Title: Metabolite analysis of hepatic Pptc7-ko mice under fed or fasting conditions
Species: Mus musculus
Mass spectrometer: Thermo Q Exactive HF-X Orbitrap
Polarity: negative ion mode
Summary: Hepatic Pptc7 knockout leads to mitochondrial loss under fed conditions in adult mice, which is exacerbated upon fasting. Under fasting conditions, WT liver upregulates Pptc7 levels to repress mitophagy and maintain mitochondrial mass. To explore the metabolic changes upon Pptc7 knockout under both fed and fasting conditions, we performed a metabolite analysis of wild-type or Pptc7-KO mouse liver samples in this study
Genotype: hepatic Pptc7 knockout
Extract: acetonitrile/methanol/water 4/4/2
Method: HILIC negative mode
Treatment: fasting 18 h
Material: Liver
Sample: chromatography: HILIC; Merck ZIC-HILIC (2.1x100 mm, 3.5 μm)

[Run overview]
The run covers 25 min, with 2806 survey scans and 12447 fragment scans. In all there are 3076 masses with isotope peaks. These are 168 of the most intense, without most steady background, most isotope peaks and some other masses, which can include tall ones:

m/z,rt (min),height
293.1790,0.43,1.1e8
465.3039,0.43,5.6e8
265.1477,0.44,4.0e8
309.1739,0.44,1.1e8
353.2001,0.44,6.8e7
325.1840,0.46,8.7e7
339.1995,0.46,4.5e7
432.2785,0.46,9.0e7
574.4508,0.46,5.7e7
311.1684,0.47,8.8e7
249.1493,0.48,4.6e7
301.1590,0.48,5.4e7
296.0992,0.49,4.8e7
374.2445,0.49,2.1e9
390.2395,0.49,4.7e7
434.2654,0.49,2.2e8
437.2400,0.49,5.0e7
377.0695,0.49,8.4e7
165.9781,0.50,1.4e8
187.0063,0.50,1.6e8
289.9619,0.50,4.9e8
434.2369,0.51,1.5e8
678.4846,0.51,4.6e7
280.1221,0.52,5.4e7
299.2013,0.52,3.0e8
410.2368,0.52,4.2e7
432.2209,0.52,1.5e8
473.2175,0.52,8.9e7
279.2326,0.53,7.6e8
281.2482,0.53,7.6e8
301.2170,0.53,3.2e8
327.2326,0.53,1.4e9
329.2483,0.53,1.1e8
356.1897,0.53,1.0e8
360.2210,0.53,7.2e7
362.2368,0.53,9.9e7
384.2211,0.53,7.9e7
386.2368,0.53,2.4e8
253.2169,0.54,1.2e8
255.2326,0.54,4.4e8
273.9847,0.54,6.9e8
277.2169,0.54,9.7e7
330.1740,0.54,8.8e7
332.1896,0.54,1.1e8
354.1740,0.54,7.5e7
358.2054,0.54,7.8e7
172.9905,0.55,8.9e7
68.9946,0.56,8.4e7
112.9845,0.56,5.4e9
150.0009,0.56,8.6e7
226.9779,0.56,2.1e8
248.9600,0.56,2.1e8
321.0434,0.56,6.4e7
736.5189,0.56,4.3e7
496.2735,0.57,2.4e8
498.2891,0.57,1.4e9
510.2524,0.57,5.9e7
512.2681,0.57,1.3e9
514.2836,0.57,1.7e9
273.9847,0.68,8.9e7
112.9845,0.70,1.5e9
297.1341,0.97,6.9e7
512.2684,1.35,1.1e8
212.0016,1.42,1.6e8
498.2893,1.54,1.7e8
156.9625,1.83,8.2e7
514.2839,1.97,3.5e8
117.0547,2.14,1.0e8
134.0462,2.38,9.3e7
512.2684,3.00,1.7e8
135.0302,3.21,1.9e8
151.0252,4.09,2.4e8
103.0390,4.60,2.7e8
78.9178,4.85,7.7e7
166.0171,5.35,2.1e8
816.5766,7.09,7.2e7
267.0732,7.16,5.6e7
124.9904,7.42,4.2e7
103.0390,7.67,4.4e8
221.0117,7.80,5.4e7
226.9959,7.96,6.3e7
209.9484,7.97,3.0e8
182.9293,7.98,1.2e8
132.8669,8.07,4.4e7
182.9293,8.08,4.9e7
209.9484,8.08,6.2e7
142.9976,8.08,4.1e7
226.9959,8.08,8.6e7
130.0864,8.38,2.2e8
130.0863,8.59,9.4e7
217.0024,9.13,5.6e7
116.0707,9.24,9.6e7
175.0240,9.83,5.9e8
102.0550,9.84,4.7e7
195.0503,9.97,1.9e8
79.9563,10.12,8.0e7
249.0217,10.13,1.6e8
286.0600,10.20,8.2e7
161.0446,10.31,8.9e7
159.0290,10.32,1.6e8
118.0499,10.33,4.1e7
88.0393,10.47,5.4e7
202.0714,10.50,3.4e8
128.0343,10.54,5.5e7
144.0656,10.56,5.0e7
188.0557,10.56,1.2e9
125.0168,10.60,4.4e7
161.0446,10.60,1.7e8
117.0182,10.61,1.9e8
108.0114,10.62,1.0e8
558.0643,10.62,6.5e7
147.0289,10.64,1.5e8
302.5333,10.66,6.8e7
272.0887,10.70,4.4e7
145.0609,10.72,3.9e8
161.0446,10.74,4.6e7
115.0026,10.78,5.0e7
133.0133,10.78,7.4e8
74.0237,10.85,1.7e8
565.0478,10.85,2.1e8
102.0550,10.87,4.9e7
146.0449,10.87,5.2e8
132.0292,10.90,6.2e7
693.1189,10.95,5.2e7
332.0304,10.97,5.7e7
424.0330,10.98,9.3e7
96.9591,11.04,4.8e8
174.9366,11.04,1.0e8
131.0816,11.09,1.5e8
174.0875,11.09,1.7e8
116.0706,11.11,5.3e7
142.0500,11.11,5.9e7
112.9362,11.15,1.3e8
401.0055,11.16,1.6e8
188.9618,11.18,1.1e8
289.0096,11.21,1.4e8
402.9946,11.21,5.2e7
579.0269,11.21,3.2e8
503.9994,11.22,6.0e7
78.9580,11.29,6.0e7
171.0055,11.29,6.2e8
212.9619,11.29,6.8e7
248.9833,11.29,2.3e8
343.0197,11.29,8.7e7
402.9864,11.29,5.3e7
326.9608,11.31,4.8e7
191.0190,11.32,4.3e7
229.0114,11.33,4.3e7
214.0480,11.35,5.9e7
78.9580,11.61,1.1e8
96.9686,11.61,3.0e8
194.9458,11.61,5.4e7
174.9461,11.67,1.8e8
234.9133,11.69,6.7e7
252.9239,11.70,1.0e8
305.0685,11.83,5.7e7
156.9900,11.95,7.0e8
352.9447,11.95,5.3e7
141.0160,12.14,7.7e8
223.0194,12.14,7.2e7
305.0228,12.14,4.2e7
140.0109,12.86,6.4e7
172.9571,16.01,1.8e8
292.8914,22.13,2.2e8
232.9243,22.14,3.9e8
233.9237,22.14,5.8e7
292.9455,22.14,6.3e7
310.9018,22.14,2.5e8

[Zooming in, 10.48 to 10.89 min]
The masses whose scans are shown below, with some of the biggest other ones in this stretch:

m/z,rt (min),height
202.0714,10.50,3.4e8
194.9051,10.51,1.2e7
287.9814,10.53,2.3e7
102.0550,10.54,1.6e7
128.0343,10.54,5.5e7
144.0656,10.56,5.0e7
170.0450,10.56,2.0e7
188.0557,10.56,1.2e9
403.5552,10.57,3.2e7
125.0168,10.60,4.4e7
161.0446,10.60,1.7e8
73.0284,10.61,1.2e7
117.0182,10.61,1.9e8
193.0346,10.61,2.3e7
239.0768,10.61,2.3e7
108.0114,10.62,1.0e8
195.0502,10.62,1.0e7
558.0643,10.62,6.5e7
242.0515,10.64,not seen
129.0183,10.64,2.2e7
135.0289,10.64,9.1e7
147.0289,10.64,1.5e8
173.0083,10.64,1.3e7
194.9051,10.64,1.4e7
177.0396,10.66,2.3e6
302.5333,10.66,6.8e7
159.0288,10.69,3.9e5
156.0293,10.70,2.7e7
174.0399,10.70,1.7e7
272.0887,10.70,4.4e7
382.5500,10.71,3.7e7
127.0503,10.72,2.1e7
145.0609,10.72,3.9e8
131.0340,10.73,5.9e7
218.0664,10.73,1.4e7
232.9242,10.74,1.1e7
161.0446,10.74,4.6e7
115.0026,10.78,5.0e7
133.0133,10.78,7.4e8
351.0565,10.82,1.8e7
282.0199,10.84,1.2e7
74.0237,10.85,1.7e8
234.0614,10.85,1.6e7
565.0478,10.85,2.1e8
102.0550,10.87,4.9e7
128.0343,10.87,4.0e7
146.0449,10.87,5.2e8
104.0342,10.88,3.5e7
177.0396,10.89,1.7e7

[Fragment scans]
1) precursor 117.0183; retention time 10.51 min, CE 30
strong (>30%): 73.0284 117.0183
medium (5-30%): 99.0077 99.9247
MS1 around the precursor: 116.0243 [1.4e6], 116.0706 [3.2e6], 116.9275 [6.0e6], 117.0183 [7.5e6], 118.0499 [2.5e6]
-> Likely Succinic acid, O=C(O)CCC(=O)O (C4H6O4, [M-H]-). Estimated probability 0.72.
Structure candidates for C4H6O4 [M-H]-, most likely first:
72% Succinic acid, O=C(O)CCC(=O)O
28% not listed
Annotated peaks:
73.0284 = C3H5O2- loss of CO2
99.0077 = C4H3O3- loss of H2O
117.0183 = C4H5O4- (precursor)

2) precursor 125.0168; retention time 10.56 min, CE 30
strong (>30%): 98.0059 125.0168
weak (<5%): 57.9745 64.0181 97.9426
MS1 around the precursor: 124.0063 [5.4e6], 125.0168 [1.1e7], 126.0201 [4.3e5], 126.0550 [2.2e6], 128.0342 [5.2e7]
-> Likely formula C5H6N2S ([M-H]-, ion C5H5N2S-). Estimated probability 0.99.
Annotated peaks:
98.0059 = C4H4NS- loss of HCN
125.0168 = C5H5N2S- (precursor)

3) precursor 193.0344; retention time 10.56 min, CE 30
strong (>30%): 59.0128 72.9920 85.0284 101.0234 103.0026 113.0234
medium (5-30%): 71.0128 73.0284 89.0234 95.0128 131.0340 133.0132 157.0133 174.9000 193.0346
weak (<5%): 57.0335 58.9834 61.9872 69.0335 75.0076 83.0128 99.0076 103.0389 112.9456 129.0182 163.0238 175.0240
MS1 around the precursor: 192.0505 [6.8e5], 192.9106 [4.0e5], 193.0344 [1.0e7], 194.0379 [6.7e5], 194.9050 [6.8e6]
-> Tentatively 2,3,4,5-tetrahydroxy-6-oxohexanoic acid, O=CC(O)C(O)C(O)C(O)C(=O)O or a related isomer (C6H10O7, [M-H]-). Estimated probability 0.63.
Annotated peaks:
59.0128 = C2H3O2-
71.0128 = C3H3O2-
72.9920 = C2HO3-
73.0284 = C3H5O2-
85.0284 = C4H5O2-
89.0234 = C3H5O3-
95.0128 = C5H3O2-
101.0234 = C4H5O3- loss of C2H4O4
103.0026 = C3H3O4- loss of C3H6O3
113.0234 = C5H5O3- loss of CH4O4
131.0340 = C5H7O4- loss of CH2O3
133.0132 = C4H5O5- loss of C2H4O2
157.0133 = C6H5O5- loss of 2 H2O
175.0240 = C6H7O6- loss of H2O
193.0346 = C6H9O7- (precursor)

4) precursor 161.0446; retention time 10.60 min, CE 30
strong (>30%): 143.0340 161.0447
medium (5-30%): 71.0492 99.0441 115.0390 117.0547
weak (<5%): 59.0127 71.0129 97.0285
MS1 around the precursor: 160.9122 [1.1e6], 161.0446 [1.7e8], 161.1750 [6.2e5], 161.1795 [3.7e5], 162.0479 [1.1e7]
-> The ion is C6H9O5-. Estimated probability 1.00.
Annotated peaks:
71.0492 = C4H7O- loss of C2H2O4
99.0441 = C5H7O2- loss of CH2O3
115.0390 = C5H7O3- loss of CH2O2
117.0547 = C5H9O3- loss of CO2
143.0340 = C6H7O4- loss of H2O
161.0447 = C6H9O5- (precursor)

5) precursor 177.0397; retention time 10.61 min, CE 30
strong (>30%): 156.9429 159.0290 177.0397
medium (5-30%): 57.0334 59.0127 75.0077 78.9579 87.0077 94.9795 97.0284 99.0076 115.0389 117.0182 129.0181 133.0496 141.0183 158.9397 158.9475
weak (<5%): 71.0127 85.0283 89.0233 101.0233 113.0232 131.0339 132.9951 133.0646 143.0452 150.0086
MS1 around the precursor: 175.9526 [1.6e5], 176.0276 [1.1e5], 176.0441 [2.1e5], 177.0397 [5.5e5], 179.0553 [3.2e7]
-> Ion formula probably C6H9O6-. This ion alone may not settle the call. Estimated probability 0.62.
Annotated peaks:
57.0334 = C3H5O-
59.0127 = C2H3O2-
71.0127 = C3H3O2-
75.0077 = C2H3O3-
85.0283 = C4H5O2- loss of C2H4O4
87.0077 = C3H3O3- loss of C3H6O3
89.0233 = C3H5O3- loss of C3H4O3
97.0284 = C5H5O2- loss of CH4O4
99.0076 = C4H3O3- loss of C2H6O3
101.0233 = C4H5O3- loss of C2H4O3
115.0389 = C5H7O3- loss of CH2O3
117.0182 = C4H5O4- loss of C2H4O2
129.0181 = C5H5O4- loss of CH4O2
133.0496 = C5H9O4- loss of CO2
141.0183 = C6H5O4- loss of 2 H2O
159.0290 = C6H7O5- loss of H2O
177.0397 = C6H9O6- (precursor)

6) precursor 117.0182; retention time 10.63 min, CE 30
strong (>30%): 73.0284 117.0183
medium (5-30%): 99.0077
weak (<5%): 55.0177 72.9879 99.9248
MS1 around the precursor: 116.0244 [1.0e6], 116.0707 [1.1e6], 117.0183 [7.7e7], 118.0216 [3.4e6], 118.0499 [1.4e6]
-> Likely Succinic acid, O=C(O)CCC(=O)O (C4H6O4, [M-H]-). Estimated probability 0.72.
Structure candidates for C4H6O4 [M-H]-, most likely first:
72% Succinic acid, O=C(O)CCC(=O)O
28% not listed
Annotated peaks:
73.0284 = C3H5O2- loss of CO2
99.0077 = C4H3O3- loss of H2O
117.0183 = C4H5O4- (precursor)

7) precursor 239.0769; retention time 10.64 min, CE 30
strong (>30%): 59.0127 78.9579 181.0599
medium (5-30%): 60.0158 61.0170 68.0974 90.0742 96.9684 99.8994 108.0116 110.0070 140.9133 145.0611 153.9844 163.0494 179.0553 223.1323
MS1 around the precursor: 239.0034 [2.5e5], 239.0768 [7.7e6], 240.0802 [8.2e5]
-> The ion is C8H15O8-. Much of the strong signal is not assigned to this ion.

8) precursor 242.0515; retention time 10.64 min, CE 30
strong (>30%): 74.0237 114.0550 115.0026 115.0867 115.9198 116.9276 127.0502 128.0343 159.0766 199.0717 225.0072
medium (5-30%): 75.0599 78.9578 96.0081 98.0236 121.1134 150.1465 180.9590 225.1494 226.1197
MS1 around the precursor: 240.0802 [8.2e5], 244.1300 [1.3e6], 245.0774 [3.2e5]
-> No formula scored well. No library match.

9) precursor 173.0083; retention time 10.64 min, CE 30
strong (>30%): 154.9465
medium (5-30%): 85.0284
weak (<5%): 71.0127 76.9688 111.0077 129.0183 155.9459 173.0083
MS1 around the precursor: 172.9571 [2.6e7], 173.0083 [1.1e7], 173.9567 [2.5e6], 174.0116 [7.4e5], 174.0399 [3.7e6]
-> The ion is C6H5O6-. A better scan would help confirm this. Much of the strong signal is not assigned to this ion. The spectrum may be mixed.

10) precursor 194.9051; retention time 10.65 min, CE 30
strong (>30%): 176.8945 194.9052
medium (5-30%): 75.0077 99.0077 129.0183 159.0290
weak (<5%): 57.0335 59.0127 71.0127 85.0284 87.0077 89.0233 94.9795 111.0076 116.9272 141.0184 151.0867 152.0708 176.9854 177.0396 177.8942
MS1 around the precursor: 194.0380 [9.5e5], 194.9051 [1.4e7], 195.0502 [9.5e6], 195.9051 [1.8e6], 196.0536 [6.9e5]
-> Likely inorganic or metal-containing ion. A better scan would help confirm this. Estimated probability 0.78.

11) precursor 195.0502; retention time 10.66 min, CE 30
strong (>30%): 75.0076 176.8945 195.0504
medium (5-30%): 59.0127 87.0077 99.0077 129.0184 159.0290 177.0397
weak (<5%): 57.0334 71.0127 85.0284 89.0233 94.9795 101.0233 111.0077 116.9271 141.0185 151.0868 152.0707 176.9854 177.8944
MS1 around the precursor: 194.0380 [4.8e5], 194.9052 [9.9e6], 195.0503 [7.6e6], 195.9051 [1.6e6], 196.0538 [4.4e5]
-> [M-H]- of C6H12O7; probably Gluconic acid, O=C(O)C(O)C(O)C(O)C(O)CO or a near isomer. Estimated probability 0.83. The spectrum may be mixed.
Annotated peaks:
59.0127 = C2H3O2-
75.0076 = C2H3O3-
87.0077 = C3H3O3-
89.0233 = C3H5O3-
99.0077 = C4H3O3-
129.0184 = C5H5O4-
159.0290 = C6H7O5- loss of 2 H2O
177.0397 = C6H9O6- loss of H2O
195.0504 = C6H11O7- (precursor)

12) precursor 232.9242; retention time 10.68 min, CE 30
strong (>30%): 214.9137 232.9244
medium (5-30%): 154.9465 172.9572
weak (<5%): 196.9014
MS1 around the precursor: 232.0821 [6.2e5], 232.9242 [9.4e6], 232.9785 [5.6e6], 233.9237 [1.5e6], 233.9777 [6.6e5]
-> Likely inorganic or metal-containing ion. Estimated probability 0.80.

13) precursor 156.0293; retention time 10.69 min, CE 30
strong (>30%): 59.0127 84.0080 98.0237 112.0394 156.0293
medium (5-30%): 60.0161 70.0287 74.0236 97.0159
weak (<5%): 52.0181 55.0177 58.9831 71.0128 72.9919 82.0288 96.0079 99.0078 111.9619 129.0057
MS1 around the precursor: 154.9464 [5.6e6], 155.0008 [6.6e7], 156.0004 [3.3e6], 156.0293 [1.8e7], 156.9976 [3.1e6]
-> Ion formula probably C6H6NO4-. Estimated probability 0.90.
Annotated peaks:
59.0127 = C2H3O2- loss of C4H3NO2
70.0287 = C3H4NO- loss of C3H2O3
74.0236 = C2H4NO2- loss of C4H2O2
84.0080 = C3H2NO2- loss of C3H4O2
98.0237 = C4H4NO2- loss of C2H2O2
112.0394 = C5H6NO2- loss of CO2
156.0293 = C6H6NO4- (precursor)

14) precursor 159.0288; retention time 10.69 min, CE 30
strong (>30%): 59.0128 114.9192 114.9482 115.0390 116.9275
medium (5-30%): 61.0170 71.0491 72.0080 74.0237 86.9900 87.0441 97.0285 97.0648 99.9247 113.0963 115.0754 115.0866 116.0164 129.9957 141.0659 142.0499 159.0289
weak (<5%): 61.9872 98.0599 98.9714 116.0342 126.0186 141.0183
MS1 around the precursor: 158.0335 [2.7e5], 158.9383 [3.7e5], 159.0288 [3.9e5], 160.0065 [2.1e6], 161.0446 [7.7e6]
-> The ion is C6H7O5-.

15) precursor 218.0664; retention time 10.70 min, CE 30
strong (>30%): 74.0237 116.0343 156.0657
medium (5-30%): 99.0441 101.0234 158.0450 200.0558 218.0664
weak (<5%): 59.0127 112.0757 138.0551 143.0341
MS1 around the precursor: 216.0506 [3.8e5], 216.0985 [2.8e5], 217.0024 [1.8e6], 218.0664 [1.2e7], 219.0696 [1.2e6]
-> Likely formula C8H13NO6 ([M-H]-, ion C8H12NO6-). Estimated probability 1.00.
Structure candidates for C8H13NO6 [M-H]-, most likely first:
28% CC(O)(CC(=O)O)CC(=O)NCC(=O)O
72% not listed
Annotated peaks:
74.0237 = C2H4NO2-
99.0441 = C5H7O2-
101.0234 = C4H5O3-
116.0343 = C4H6NO3-
156.0657 = C7H10NO3- loss of CH2O3
158.0450 = C6H8NO4- loss of C2H4O2
200.0558 = C8H10NO5- loss of H2O
218.0664 = C8H12NO6- (precursor)

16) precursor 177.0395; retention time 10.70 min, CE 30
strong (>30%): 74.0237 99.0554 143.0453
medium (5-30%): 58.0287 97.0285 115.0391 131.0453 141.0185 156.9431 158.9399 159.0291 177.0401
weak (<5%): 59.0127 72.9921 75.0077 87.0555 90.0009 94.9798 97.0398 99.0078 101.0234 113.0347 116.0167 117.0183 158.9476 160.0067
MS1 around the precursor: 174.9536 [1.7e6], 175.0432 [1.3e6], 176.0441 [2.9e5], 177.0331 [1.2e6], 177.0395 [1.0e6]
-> Ion formula probably C6H9O6-. A better scan would help confirm this. Much of the strong signal is not assigned to this ion. The spectrum may be mixed.

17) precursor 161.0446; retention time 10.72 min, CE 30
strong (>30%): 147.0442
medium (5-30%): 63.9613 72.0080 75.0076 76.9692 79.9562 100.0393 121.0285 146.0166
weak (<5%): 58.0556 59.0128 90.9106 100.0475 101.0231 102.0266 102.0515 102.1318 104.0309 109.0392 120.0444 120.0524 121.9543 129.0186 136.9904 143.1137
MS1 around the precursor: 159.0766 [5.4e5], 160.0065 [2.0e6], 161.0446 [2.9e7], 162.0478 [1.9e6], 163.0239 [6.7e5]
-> The ion is C6H9O5-. A better scan would help confirm this. Much of the strong signal is not assigned to this ion.

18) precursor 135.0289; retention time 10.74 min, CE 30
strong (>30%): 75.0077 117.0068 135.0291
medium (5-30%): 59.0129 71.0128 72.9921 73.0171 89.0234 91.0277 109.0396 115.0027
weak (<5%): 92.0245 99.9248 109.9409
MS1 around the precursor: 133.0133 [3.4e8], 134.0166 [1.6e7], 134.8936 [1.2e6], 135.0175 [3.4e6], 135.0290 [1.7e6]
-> The ion is C4H7O5-. The spectrum may be mixed.

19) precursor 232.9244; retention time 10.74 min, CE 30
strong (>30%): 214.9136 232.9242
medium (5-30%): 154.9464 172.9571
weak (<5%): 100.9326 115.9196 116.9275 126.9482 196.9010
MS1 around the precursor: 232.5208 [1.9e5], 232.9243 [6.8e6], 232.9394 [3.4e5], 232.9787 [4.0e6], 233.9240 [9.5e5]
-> Likely inorganic or metal-containing ion. Estimated probability 0.80.

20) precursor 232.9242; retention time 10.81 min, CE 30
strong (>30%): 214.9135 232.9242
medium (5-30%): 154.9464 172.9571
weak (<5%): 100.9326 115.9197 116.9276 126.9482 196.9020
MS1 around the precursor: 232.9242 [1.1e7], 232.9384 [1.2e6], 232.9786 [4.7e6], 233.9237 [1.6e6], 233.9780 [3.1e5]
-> Likely inorganic or metal-containing ion. Estimated probability 0.80.

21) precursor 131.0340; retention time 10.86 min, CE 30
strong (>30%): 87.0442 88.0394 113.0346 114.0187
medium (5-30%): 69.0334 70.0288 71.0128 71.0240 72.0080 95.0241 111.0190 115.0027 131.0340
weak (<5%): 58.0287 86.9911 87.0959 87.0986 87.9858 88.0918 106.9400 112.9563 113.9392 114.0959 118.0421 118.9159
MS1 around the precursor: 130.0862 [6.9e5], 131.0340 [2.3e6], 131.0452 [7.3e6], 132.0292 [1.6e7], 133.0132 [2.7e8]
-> The ion is C5H7O4-. Much of the strong signal is not assigned to this ion. The spectrum may be mixed.

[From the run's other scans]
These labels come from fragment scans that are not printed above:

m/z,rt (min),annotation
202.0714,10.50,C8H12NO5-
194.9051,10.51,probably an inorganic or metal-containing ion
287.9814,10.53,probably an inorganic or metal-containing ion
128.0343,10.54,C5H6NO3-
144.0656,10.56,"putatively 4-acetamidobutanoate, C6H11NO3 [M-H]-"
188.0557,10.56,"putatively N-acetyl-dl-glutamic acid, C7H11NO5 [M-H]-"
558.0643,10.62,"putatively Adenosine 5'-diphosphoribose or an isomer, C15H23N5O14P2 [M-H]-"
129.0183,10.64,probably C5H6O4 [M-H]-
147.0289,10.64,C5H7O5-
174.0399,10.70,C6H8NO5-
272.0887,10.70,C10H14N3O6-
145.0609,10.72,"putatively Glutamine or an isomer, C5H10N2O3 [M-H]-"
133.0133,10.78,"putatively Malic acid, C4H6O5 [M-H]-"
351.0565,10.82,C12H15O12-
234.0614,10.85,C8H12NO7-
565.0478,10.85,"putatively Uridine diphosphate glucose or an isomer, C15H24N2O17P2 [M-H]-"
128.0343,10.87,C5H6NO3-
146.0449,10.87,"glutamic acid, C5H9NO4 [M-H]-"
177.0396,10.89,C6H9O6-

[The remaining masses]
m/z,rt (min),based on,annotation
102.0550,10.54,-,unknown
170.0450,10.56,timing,probably [M-H-H2O]- of the molecule that gives 188.0557 (putatively N-acetyl-dl-glutamic acid)
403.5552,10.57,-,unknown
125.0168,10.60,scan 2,probably C5H6N2S [M-H]-
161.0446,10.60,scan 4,C6H9O5-
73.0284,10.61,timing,"probably an in-source fragment of the molecule that gives 193.0346 (tentatively 2,3,4,5-tetrahydroxy-6-oxohexanoic acid or an isomer)"
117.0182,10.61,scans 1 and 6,"likely Succinic acid, C4H6O4 [M-H]-"
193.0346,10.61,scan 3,"tentatively 2,3,4,5-tetrahydroxy-6-oxohexanoic acid or an isomer, C6H10O7 [M-H]-"
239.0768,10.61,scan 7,probably C8H15O8- (the spectrum may be mixed)
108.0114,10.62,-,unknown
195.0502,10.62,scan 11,"likely Gluconic acid or an isomer, C6H12O7 [M-H]- (the spectrum may be mixed)"
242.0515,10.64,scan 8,unknown
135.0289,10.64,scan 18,probably C4H7O5- (the spectrum may be mixed)
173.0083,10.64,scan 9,probably C6H5O6- (the spectrum may be mixed)
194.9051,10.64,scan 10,probably an inorganic or metal-containing ion
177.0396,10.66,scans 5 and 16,tentatively C6H9O6-
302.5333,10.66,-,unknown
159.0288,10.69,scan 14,probably C6H7O5-
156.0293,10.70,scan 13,tentatively C6H6NO4-
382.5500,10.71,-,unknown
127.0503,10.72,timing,probably [M-H-H2O]- of the molecule that gives 145.0609 (putatively Glutamine or an isomer)
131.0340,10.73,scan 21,probably C5H7O4- (the spectrum may be mixed)
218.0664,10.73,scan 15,probably C8H13NO6 [M-H]-
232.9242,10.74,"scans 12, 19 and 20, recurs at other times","probably an inorganic or metal-containing ion (perhaps background, or a peak's tail)"
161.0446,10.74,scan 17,probably C6H9O5- (the spectrum may be mixed)
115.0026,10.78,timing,probably [M-H-H2O]- of the molecule that gives 133.0133 (putatively Malic acid)
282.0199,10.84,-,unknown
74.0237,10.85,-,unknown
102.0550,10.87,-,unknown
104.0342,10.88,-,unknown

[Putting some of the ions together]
- At 10.56 min, 2 masses probably come from one molecule, putatively N-acetyl-dl-glutamic acid (C7H11NO5): 188.0557 [M-H]- and 170.0450 [M-H-H2O]-.
- At 10.61 min, 2 masses probably come from one molecule, tentatively 2,3,4,5-tetrahydroxy-6-oxohexanoic acid or an isomer (C6H10O7): 193.0346 [M-H]- and 73.0284 fragment.
- At 10.72 min, 2 masses probably come from one molecule, putatively Glutamine or an isomer (C5H10N2O3): 145.0609 [M-H]- and 127.0503 [M-H-H2O]-.
- At 10.78 min, 2 masses probably come from one molecule, putatively Malic acid (C4H6O5): 133.0133 [M-H]- and 115.0026 [M-H-H2O]-.